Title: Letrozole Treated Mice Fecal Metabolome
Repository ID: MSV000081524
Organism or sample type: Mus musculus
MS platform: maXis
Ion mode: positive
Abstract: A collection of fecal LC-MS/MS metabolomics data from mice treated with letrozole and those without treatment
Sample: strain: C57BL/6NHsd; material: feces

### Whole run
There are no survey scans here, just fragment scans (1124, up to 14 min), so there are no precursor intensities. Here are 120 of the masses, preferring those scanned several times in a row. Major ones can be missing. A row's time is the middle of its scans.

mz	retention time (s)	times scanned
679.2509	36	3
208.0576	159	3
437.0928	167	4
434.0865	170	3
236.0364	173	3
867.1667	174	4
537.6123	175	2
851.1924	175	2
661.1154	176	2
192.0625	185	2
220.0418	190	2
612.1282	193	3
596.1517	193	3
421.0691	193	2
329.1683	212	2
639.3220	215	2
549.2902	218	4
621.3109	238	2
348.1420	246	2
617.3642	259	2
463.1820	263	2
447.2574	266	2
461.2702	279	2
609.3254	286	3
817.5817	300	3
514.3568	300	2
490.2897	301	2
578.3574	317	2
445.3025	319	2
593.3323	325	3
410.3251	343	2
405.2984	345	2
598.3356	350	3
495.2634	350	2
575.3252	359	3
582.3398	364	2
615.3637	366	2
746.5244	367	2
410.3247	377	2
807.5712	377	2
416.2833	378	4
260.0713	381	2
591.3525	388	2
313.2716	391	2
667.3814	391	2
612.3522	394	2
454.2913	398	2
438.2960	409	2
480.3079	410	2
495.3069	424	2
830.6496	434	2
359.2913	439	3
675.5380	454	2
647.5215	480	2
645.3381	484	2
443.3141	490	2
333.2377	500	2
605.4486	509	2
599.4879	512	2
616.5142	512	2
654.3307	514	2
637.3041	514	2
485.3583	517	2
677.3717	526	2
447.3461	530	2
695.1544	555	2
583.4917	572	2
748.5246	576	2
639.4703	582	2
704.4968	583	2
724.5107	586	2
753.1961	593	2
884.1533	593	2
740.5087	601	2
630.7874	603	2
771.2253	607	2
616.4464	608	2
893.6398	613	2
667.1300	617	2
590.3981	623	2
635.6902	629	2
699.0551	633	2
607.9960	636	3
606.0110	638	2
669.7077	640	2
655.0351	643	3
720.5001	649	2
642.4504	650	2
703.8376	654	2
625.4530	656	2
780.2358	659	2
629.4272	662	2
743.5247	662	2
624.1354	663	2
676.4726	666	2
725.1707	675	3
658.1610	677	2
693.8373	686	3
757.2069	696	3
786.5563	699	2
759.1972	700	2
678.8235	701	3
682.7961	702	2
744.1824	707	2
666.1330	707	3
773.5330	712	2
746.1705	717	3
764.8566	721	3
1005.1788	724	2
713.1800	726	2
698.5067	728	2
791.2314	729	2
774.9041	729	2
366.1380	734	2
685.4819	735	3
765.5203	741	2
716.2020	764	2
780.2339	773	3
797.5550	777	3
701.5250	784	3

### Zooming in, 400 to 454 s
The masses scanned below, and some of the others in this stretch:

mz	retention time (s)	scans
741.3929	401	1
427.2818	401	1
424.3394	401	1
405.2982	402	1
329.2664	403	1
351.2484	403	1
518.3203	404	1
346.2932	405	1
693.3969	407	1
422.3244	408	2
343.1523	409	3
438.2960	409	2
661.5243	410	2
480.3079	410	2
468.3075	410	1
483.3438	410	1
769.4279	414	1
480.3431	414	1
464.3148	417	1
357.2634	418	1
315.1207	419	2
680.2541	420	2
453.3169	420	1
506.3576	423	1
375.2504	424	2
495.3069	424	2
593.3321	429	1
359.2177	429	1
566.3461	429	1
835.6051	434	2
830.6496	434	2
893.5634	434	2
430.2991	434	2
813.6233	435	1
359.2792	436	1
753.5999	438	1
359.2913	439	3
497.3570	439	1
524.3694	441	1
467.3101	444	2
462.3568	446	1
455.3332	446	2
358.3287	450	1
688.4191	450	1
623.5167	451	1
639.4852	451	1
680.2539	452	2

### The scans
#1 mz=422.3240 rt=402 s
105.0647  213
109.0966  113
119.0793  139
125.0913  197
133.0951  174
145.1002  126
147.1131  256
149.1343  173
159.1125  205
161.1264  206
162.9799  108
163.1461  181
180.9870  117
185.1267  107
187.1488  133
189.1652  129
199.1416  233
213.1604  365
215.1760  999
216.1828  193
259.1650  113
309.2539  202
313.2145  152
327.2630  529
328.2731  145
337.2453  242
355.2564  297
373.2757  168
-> Ion C25H44NO4+, likely [M+NH4]+ of C25H40O4; structure open. Much of the strong signal is not assigned to this ion.

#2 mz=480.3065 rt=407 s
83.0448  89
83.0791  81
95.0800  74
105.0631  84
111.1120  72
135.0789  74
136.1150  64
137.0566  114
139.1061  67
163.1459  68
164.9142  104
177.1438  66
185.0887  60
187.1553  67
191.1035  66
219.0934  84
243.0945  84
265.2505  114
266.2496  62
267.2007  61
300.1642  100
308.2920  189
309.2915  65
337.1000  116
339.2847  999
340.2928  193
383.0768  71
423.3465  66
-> Fragments are those of a lysophosphatidylethanolamine. Mass fits LPE 18:1, C23H46NO7P, as [M+H]+. The chain is known only by its carbons and double bonds.
Peak assignments: m/z 339.2847 C21H39O3+ (C2H8NO4P lost); m/z 308.2920 C20H38NO+ (C3H9O6P lost); m/z 265.2505 C18H33O+; m/z 191.1035 C12H15O2+; m/z 163.1459 C12H19+; m/z 135.0789 C9H11O+

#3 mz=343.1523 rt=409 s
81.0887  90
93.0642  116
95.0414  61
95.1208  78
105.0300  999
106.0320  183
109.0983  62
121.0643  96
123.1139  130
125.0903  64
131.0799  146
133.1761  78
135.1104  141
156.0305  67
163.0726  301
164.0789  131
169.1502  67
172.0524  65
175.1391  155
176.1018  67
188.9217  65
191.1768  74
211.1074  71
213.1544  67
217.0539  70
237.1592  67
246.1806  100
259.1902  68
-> Best ion formula, uncertain: C20H23O5+. Much of the strong signal is not assigned to this ion.

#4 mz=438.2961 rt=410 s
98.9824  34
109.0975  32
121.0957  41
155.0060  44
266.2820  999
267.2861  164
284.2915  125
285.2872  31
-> Probably LPE O-16:1, C21H44NO6P, as [M+H]+. This scan alone may not settle the call. Confidence 0.77.
Peak assignments: m/z 284.2915 C18H38NO+ (C3H7O5P lost); m/z 266.2820 C18H36N+ (C3H9O6P lost)

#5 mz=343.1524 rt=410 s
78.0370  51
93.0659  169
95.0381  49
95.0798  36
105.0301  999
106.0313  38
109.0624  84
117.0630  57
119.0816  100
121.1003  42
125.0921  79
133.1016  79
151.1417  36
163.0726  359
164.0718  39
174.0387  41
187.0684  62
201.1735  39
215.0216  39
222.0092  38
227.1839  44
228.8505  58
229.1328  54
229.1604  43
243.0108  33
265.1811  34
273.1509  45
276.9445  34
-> Ion formula C20H23O5+; adduct and structure open. Much of the strong signal is not assigned to this ion.

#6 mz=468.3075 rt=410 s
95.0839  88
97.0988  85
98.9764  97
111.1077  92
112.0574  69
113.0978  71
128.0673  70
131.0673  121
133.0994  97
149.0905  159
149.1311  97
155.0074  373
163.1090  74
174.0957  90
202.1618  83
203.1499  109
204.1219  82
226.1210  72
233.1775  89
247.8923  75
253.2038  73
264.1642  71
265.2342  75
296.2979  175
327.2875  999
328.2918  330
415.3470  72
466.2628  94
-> lysophosphatidylethanolamine; LPE 17:0; C22H46NO7P; [M+H]+.
Peak assignments: m/z 327.2875 C20H39O3+ (C2H8NO4P lost); m/z 226.1210 C15H16NO+; m/z 204.1219 C9H18NO4+; m/z 163.1090 C11H15O+; m/z 149.1311 C11H17+; m/z 133.0994 C10H13+; m/z 95.0839 C7H11+

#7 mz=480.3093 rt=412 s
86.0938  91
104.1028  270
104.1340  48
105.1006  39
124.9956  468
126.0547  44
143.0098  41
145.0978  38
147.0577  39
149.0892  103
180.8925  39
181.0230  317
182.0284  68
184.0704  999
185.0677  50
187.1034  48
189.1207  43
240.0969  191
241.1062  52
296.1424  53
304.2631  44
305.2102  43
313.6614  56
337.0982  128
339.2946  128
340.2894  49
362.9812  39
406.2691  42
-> Best ion formula, uncertain: C23H47NO7P+. Confidence 0.86.
Peak assignments: m/z 406.2691 C20H41NO5P+ (C3H6O2 lost); m/z 240.0969 C8H19NO5P+; m/z 184.0704 C5H15NO4P+; m/z 181.0230 C5H10O5P+; m/z 143.0098 C2H8O5P+

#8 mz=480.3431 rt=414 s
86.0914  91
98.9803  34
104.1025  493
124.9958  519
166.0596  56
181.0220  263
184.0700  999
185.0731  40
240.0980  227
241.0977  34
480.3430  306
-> Ion formula C24H51NO6P+; adduct and structure open. This scan alone may not settle the call. Much of the strong signal is not assigned to this ion.

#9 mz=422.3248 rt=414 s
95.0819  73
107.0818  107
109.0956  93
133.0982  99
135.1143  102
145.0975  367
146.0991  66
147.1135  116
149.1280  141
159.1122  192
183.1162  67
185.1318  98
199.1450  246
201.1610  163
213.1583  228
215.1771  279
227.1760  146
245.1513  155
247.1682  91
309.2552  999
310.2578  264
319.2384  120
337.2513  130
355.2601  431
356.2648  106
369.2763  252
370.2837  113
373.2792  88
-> Tentatively methyl (3alpha)-3-hydroxy-12-oxocholan-24-oate, COC(=O)CCC(C)C1CCC2C3CCC4CC(O)CCC4(C)C3CC(=O)C12C or a related isomer (C25H40O4, [M+NH4]+). Another ion of the same compound would help confirm this. Confidence 0.56.
Peak assignments: m/z 370.2837 C25H38O2+•; m/z 369.2763 C25H37O2+ (2 H2O + NH3 lost); m/z 355.2601 C24H35O2+; m/z 319.2384 C24H31+; m/z 309.2552 C23H33+; m/z 247.1682 C16H23O2+ (C9H21NO2 lost); m/z 227.1760 C17H23+; m/z 215.1771 C16H23+; m/z 201.1610 C15H21+; m/z 199.1450 C15H19+; m/z 135.1143 C10H15+

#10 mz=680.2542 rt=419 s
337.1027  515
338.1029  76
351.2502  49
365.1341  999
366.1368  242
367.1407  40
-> Formula candidates: C32H42NO15+ 0.33. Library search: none.

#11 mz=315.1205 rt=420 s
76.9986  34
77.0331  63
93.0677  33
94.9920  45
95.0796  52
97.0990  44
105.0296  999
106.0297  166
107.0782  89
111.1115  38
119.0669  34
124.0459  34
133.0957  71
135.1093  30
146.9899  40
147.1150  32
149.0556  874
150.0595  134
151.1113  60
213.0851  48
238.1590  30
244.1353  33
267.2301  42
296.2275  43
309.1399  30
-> Ion formula C18H19O5+; adduct and structure open. Much of the strong signal is not assigned to this ion.

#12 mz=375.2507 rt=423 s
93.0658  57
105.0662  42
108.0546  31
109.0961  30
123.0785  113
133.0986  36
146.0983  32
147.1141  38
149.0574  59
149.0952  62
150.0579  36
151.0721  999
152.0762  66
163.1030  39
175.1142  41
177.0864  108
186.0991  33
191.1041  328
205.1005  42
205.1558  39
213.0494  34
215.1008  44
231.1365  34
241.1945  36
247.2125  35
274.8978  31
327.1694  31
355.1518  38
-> Best ion formula, uncertain: C23H35O4+. This scan alone may not settle the call. Much of the strong signal is not assigned to this ion.

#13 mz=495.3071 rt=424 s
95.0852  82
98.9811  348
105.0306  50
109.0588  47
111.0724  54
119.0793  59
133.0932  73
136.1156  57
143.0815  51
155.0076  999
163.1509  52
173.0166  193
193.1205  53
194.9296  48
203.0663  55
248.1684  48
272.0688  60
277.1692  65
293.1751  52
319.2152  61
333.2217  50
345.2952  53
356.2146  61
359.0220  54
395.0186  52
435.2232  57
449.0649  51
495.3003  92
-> Best ion formula, uncertain: C24H48O8P+. This scan alone may not settle the call. Confidence 0.74.
Peak assignments: m/z 495.3003 C24H48O8P+ precursor; m/z 345.2952 C20H41O4+ (C4H7O4P lost); m/z 203.0663 C5H16O6P+; m/z 193.1205 C12H17O2+; m/z 155.0076 C3H8O5P+; m/z 95.0852 C7H11+

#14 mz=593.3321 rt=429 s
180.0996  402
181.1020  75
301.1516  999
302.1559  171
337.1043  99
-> Ion C33H45N4O6+, likely [M+H]+ of C33H44N4O6; structure open. Confidence 0.98. Class: Tetrapyrroles and derivatives.
Structure candidates for C33H44N4O6 [M+H]+, most likely first: 0.45 Urobilinogen, CCC1=C(C)C(Cc2[nH]c(Cc3[nH]c(CC4NC(=O)C(C)=C4CC)c(C)c3CCC(=O)O)c(CCC(=O)O)c2C)NC1=O; 0.55 none of these
Peak assignments: m/z 337.1043 C20H17O5+; m/z 301.1516 C17H21N2O3+; m/z 180.0996 C10H14NO2+

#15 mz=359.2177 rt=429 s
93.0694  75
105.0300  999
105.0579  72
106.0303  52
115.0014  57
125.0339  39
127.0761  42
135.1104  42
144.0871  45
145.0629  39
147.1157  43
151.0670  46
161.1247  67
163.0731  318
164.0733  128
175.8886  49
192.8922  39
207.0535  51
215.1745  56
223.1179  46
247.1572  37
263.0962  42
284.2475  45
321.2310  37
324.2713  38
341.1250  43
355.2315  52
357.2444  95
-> Best ion formula, uncertain: C20H32NaO4+. Confidence 0.66.
Peak assignments: m/z 163.0731 C10H11O2+ (C10H21NaO2 lost); m/z 147.1157 C11H15+; m/z 115.0014 C4H3O4+; m/z 105.0300 C5H6NaO+; m/z 93.0694 C7H9+

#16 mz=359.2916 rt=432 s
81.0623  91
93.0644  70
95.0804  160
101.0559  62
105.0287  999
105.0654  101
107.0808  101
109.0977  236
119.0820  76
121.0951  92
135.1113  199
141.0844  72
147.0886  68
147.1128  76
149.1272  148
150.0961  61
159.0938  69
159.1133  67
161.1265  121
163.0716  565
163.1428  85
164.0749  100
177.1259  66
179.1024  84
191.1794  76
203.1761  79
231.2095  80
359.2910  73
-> Best ion formula, uncertain: C24H39O2+. Much of the strong signal is not assigned to this ion.

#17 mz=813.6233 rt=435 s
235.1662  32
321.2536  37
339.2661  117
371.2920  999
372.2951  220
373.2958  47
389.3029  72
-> Ion formula C50H85O8+; adduct and structure open. Confidence 1.00.
Peak assignments: m/z 389.3029 C25H41O3+; m/z 371.2920 C25H39O2+; m/z 339.2661 C24H35O+

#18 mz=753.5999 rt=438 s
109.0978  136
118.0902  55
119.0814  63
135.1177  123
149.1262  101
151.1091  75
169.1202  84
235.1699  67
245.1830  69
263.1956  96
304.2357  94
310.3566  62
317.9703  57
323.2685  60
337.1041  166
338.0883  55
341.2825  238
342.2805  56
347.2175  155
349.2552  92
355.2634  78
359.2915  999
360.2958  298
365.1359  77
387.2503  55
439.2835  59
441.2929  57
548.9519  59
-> Ion formula C48H81O6+; adduct and structure open. Confidence 1.00.
Peak assignments: m/z 441.2929 C28H41O4+; m/z 387.2503 C24H35O4+; m/z 359.2915 C24H39O2+; m/z 349.2552 C18H37O6+; m/z 347.2175 C21H31O4+; m/z 323.2685 C24H35+; m/z 169.1202 C10H17O2+; m/z 151.1091 C10H15O+

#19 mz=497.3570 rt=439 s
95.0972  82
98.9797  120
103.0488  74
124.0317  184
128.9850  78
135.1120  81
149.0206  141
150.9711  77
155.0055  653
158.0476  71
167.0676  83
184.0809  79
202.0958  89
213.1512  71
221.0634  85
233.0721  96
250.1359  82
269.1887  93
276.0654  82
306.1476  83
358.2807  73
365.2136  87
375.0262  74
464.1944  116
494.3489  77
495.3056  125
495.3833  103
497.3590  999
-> Small ions: 103.0488 C3H7N2O2+. No formula scored well. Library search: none.

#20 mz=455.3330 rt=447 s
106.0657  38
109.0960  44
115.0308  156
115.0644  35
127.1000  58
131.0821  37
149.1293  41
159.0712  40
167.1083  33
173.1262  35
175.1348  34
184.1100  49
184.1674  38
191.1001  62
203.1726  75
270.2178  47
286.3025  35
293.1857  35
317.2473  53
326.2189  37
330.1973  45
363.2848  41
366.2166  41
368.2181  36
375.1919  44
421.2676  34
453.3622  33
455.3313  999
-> Best ion formula, uncertain: C24H48NaO6+.

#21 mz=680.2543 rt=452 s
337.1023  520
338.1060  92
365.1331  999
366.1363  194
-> Formula candidates: C32H42NO15+ 0.27. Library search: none.

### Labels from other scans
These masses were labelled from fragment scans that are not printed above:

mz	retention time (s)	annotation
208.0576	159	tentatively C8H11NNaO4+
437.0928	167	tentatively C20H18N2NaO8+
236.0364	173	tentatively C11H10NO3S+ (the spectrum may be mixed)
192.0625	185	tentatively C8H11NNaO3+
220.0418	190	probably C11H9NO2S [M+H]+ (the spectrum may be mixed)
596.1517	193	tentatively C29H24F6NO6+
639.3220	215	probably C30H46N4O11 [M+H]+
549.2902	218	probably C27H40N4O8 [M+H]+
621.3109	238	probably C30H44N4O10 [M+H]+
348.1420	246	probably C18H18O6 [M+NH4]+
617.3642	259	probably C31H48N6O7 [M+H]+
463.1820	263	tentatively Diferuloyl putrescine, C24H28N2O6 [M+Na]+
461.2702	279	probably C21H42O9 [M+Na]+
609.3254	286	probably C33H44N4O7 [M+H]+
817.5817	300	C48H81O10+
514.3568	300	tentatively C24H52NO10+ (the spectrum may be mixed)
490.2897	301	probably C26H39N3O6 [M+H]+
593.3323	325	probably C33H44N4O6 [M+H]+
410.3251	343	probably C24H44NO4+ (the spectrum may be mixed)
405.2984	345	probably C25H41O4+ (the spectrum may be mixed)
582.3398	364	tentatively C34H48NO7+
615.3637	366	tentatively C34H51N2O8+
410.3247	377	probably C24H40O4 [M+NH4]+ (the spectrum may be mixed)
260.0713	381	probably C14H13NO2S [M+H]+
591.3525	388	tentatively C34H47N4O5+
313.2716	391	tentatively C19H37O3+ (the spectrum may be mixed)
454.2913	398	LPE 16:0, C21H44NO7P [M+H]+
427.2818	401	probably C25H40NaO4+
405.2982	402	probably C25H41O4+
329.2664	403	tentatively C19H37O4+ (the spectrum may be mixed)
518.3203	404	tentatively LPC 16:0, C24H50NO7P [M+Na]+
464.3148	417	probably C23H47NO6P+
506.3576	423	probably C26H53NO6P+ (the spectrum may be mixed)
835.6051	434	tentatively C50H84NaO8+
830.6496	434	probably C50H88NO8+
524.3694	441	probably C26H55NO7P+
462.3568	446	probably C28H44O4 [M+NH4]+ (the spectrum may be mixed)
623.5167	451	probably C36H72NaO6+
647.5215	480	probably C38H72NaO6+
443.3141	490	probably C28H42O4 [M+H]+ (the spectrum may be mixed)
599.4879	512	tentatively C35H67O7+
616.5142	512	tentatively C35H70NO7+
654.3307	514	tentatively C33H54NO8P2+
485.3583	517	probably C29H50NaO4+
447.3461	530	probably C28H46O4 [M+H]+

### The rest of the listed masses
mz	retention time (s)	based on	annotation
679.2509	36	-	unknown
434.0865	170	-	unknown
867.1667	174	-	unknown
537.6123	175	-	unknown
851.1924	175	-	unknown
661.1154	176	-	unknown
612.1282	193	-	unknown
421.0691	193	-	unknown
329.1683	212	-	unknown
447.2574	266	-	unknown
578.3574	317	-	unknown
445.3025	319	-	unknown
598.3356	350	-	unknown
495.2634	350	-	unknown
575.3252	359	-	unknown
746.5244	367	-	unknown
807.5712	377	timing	probably [2M+Na]+ of the molecule that gives 410.3247 (C24H40O4)
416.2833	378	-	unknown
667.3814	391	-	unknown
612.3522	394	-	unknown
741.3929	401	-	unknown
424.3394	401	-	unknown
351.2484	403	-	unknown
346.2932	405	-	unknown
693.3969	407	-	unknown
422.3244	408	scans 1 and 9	tentatively methyl (3alpha)-3-hydroxy-12-oxocholan-24-oate or an isomer, C25H40O4 [M+NH4]+
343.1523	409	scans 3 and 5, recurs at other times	tentatively C20H23O5+ (the spectrum may be mixed) (perhaps background, or a peak's tail)
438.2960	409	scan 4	likely LPE O-16:1, C21H44NO6P [M+H]+
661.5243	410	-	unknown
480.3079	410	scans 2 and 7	LPE 18:1, C23H46NO7P [M+H]+
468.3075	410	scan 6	LPE 17:0, C22H46NO7P [M+H]+
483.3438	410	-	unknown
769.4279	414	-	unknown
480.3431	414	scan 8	probably C24H51NO6P+ (the spectrum may be mixed)
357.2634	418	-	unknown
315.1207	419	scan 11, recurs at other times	probably C18H19O5+ (the spectrum may be mixed) (perhaps background, or a peak's tail)
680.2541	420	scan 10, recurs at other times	unknown (perhaps background, or a peak's tail)
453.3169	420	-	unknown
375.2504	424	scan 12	tentatively C23H35O4+ (the spectrum may be mixed)
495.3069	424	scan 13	tentatively C24H48O8P+
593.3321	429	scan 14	probably C33H44N4O6 [M+H]+
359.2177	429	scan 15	tentatively C20H32NaO4+
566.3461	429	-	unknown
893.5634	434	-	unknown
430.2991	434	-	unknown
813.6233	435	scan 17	C50H85O8+
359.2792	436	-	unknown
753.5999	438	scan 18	C48H81O6+
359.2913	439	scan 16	tentatively C24H39O2+ (the spectrum may be mixed)
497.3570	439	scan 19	unknown
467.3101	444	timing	probably [M+Na]+ of the molecule that gives 462.3568 (C28H44O4)
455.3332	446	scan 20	tentatively C24H48NaO6+
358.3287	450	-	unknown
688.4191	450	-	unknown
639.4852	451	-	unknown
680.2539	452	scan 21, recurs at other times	unknown (perhaps background, or a peak's tail)
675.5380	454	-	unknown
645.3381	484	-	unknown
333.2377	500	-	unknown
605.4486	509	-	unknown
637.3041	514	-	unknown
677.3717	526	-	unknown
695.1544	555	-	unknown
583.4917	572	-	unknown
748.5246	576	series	probably an ethoxylated polymer, one of a series with steps of C2H4O
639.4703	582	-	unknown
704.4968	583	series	probably an ethoxylated polymer, one of a series with steps of C2H4O
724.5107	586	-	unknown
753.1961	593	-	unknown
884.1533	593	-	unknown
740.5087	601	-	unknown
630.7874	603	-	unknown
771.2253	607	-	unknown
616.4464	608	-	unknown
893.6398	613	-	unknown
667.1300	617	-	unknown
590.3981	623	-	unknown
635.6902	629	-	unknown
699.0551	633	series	probably an ethoxylated polymer, one of a series with steps of C2H4O
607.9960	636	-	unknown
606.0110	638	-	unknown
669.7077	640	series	probably an ethoxylated polymer, one of a series with steps of C2H4O
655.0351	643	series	probably an ethoxylated polymer, one of a series with steps of C2H4O
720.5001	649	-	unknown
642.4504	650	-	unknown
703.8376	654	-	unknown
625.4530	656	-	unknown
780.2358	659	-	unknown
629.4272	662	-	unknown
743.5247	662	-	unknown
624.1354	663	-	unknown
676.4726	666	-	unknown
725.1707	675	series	probably an ethoxylated polymer, one of a series with steps of C2H4O
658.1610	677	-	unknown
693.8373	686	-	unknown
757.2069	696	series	probably an ethoxylated polymer, one of a series with steps of C2H4O
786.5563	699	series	probably an ethoxylated polymer, one of a series with steps of C2H4O
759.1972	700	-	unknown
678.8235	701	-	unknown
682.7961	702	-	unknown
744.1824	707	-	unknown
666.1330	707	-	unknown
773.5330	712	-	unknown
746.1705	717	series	probably an ethoxylated polymer, one of a series with steps of C2H4O
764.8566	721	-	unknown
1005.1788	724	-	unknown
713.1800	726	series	probably an ethoxylated polymer, one of a series with steps of C2H4O
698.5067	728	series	probably an ethoxylated polymer, one of a series with steps of C2H4O
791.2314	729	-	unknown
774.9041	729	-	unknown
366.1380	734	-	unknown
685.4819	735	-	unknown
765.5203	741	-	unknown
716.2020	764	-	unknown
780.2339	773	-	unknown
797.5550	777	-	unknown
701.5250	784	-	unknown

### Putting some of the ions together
- At 377 s, 2 masses probably come from one molecule, C24H40O4: 410.3247 [M+NH4]+ and 807.5712 [2M+Na]+.
- At 446 s, 2 masses probably come from one molecule, C28H44O4: 462.3568 [M+NH4]+ and 467.3101 [M+Na]+.